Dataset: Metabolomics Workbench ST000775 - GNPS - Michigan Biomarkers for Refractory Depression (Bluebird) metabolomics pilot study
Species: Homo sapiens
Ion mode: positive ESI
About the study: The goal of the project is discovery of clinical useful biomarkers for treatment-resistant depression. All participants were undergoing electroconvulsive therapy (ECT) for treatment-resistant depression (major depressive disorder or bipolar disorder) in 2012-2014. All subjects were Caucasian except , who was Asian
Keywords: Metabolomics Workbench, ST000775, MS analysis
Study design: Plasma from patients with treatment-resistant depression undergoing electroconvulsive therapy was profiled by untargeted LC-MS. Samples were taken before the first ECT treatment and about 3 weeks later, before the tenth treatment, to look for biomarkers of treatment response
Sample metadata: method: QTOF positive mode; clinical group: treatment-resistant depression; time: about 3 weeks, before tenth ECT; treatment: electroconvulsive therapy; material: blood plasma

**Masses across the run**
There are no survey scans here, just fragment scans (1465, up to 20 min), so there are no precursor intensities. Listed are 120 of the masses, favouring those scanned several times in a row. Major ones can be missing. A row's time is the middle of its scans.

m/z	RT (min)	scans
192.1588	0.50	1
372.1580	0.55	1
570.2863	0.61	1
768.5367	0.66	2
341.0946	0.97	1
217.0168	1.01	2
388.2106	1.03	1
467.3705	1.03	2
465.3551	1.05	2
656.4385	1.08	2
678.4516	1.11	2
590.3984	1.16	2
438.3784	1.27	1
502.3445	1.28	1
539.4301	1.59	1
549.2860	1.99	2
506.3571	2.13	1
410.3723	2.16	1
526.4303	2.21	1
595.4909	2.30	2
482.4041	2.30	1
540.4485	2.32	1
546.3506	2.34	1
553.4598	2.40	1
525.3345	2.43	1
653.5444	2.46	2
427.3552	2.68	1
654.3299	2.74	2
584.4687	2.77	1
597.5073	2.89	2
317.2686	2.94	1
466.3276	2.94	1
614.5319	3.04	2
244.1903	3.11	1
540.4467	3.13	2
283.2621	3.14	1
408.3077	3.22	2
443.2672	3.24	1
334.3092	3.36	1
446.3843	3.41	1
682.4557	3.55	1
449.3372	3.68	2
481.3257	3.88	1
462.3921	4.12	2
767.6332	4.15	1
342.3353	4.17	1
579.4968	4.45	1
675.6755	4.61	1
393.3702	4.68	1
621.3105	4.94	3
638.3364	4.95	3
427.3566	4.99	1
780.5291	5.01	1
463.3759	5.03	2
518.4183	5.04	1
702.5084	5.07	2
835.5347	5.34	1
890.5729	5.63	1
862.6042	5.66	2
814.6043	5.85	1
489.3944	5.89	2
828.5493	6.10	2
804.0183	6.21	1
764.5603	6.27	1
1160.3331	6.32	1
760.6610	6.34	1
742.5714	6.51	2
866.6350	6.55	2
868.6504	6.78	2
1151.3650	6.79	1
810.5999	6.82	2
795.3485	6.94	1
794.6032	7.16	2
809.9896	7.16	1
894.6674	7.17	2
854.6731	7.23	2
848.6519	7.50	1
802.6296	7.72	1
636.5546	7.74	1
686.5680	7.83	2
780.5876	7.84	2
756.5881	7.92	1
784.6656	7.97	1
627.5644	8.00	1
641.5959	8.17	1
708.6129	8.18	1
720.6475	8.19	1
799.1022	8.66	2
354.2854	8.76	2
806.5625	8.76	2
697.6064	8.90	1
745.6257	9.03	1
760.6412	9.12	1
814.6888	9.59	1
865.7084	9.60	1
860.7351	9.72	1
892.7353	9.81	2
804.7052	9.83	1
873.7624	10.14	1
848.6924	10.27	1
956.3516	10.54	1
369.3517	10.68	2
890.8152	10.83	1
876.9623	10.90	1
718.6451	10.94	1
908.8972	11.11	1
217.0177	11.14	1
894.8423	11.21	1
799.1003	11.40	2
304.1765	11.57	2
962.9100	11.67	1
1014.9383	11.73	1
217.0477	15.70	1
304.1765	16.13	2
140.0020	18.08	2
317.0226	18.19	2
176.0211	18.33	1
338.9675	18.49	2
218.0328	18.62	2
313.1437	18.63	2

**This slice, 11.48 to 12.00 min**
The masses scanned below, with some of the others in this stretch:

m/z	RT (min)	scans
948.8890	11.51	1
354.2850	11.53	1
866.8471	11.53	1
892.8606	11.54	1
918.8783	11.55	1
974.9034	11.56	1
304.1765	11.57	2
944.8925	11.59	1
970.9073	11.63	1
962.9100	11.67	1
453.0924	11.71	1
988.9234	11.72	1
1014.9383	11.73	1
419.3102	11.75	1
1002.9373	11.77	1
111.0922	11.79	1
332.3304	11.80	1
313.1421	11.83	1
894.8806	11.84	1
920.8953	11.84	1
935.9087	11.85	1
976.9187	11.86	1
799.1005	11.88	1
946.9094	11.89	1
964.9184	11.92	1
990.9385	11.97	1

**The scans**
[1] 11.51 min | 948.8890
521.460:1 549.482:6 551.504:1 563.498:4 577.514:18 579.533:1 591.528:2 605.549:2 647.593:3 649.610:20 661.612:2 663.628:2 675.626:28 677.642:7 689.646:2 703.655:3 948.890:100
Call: triacylglycerol; TG 57:1; C60H114O6; [M+NH4]+.
Fragment ions: 605.549 = C39H73O4+; 661.612 = C43H81O4+; 663.628 = C43H83O4+; 675.626 = C44H83O4+; 677.642 = C44H85O4+; 689.646 = C45H85O4+; 948.890 = precursor

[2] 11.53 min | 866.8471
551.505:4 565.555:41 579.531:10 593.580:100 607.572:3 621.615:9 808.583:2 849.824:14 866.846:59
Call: Precursor ion composition C55H112NO5+; no structure assigned.
Fragment ions: 565.555 = C37H73O3+; 621.615 = C41H81O3+; 849.824 = C55H109O5+ loss of NH3; 866.846 = precursor

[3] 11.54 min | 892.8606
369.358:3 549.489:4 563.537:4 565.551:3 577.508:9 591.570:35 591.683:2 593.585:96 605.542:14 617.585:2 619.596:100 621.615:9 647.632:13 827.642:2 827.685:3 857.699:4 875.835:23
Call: The ion is C57H114NO5+. (p = 1.00).
Fragment ions: 591.570 = C39H75O3+; 593.585 = C39H77O3+; 621.615 = C41H81O3+; 647.632 = C43H83O3+

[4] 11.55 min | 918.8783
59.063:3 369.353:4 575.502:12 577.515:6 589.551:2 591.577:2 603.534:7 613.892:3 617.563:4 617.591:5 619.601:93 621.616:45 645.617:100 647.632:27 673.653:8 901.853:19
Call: Tentative composition C59H116NO5+.
Fragment ions: 617.591 = C41H77O3+; 619.601 = C41H79O3+; 621.616 = C41H81O3+; 645.617 = C43H81O3+; 647.632 = C43H83O3+; 673.653 = C45H85O3+

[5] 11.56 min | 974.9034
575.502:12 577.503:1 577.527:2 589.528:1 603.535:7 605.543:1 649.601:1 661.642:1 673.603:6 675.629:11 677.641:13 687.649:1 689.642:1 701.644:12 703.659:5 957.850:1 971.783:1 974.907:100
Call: The ion is C62H120NO6+. (p = 1.00).
Fragment ions: 575.502 = C37H67O4+; 603.535 = C39H71O4+; 673.603 = C43H79NO4+•; 675.629 = C44H83O4+; 687.649 = C42H87O6+; 689.642 = C45H85O4+; 701.644 = C46H85O4+; 703.659 = C46H87O4+; 974.907 = precursor

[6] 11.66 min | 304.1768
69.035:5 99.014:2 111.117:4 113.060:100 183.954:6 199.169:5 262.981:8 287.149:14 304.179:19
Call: Tentative composition C14H26NO6+. This spectrum alone may not be enough to confirm it. (p = 0.59).
Possible structures for C14H22O6 [M+NH4]+ (probability): 0.42 C=C(C)C(=O)OCCOCCOCCOC(=O)C(=C)C; 0.58 not listed
Fragment ions: 111.117 = C8H15+; 113.060 = C6H9O2+; 199.169 = C12H23O2+; 287.149 = C14H23O6+ loss of NH3; 304.179 = precursor

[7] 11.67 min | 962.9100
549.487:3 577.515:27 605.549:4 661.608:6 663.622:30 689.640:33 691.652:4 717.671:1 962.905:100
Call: Level 4: C61H120NO6+.
Fragment ions: 549.487 = C35H65O4+; 605.549 = C39H73O4+; 962.905 = precursor

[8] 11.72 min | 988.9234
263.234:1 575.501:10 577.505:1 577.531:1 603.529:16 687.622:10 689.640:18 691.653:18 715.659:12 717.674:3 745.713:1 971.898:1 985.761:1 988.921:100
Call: Level 4: C63H122NO6+.
Fragment ions: 575.501 = C37H67O4+; 687.622 = C44H81NO4+•; 715.659 = C47H87O4+; 717.674 = C47H89O4+; 988.921 = precursor

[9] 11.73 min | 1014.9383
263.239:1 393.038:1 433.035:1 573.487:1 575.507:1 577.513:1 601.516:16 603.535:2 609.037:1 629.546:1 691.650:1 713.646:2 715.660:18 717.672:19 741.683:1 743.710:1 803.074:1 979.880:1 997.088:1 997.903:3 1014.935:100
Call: triacylglycerol; TG 62:3; C65H120O6; [M+NH4]+.
Fragment ions: 573.487 = C37H65O4+; 575.507 = C37H67O4+; 603.535 = C39H71O4+; 713.646 = C47H85O4+; 715.660 = C47H87O4+; 743.710 = C46H95O6+; 1014.935 = precursor

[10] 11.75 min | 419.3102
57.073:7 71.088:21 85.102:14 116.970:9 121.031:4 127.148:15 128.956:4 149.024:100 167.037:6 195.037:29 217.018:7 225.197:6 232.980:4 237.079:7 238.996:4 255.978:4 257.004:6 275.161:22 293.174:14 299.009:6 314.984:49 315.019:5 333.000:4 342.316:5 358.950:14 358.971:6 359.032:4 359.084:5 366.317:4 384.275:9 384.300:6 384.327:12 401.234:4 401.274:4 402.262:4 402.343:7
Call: Small ions: 127.148 C9H19+, 85.102 C6H13+. No formula scored well. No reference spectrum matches.

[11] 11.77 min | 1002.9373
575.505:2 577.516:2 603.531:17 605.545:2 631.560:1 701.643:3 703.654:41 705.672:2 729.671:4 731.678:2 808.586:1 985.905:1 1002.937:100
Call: Formula only (level 4): ion C64H124NO6+; adduct uncertain.
Fragment ions: 701.643 = C46H85O4+; 703.654 = C45H85NO4+•; 1002.937 = precursor

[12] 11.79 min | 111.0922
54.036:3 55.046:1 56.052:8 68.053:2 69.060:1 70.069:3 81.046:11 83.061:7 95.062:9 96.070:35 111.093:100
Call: The ion is C6H11N2+. (p = 1.00).
Fragment ions: 83.061 = C4H7N2+ loss of C2H4; 95.062 = C5H7N2+ loss of CH4; 111.093 = precursor

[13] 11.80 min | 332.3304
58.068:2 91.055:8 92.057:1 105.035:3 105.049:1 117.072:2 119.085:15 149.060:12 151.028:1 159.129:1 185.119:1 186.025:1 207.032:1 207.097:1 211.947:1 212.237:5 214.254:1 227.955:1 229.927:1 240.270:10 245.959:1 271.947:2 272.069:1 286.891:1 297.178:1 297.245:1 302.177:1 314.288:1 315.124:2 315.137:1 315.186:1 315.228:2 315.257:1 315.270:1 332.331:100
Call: Tentative composition C23H42N+. (p = 0.72).
Fragment ions: 91.055 = C7H7+; 119.085 = C9H11+; 212.237 = C14H30N+; 240.270 = C16H34N+ loss of C7H8; 332.331 = precursor

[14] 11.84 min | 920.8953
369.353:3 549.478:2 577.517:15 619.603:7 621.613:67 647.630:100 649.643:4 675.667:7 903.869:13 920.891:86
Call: No formula scored well. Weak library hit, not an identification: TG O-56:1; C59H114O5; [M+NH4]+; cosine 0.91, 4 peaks.

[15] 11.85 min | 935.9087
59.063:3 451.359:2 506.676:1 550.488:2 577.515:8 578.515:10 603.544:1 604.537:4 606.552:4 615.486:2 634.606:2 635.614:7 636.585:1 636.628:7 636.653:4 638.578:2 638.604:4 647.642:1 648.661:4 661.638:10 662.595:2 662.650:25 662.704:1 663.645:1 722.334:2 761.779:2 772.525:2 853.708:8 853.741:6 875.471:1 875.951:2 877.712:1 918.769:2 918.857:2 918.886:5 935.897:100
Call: Tentative composition C59H119N2O5+. Another ion of the same compound would help confirm this. (p = 0.77).
Fragment ions: 635.614 = C40H79N2O3+; 636.628 = C41H82NO3+; 638.578 = C39H76NO5+; 647.642 = C42H83N2O2+; 662.650 = C43H84NO3+; 663.645 = C42H83N2O3+; 761.779 = C51H101O3+; 918.886 = C59H116NO5+ loss of NH3

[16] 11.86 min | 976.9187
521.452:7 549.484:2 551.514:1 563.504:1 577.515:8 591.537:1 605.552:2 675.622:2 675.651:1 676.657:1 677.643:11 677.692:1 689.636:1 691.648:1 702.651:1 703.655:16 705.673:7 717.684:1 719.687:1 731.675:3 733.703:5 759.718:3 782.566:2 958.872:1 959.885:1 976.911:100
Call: triacylglycerol; TG 59:1; C62H118O6; [M+NH4]+.
Fragment ions: 563.504 = C36H67O4+; 591.537 = C38H71O4+; 605.552 = C39H73O4+; 675.622 = C43H81NO4+•; 677.643 = C44H85O4+; 705.673 = C46H89O4+

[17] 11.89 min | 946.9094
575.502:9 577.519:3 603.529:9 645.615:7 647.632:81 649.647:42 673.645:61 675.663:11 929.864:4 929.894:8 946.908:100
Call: No formula scored well. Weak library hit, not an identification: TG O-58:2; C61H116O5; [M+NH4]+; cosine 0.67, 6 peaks.

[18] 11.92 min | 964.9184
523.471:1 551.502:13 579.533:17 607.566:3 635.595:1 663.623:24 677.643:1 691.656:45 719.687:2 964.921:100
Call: Lipid: TG 58:0 (C61H118O6, [M+NH4]+).
Fragment ions: 551.502 = C35H67O4+; 579.533 = C37H71O4+; 607.566 = C39H75O4+; 964.921 = precursor

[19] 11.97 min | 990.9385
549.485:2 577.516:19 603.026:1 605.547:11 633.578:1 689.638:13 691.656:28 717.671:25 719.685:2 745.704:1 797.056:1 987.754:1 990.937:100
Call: Level 4: C63H124NO6+.
Fragment ions: 549.485 = C35H65O4+; 689.638 = C44H83NO4+•; 745.704 = C49H93O4+; 990.937 = precursor

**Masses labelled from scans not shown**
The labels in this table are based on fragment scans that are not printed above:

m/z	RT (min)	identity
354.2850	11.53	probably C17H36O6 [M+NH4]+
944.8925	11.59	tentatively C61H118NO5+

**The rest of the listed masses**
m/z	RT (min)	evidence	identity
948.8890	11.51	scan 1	TG 57:1, C60H114O6 [M+NH4]+
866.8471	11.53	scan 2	C55H112NO5+
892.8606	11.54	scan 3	C57H114NO5+
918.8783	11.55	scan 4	tentatively C59H116NO5+
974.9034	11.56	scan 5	C62H120NO6+
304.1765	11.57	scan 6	tentatively C14H26NO6+
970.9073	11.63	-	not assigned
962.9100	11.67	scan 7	C61H120NO6+
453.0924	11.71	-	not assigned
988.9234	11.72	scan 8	C63H122NO6+
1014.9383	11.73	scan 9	TG 62:3, C65H120O6 [M+NH4]+
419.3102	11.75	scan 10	not assigned
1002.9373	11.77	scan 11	C64H124NO6+
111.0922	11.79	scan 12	C6H11N2+
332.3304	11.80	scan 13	tentatively C23H42N+
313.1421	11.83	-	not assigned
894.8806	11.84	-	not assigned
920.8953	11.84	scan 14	not assigned
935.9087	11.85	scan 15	tentatively C59H119N2O5+
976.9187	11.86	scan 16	TG 59:1, C62H118O6 [M+NH4]+
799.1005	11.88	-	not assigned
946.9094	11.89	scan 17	not assigned
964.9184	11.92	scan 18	TG 58:0, C61H118O6 [M+NH4]+
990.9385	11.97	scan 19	C63H124NO6+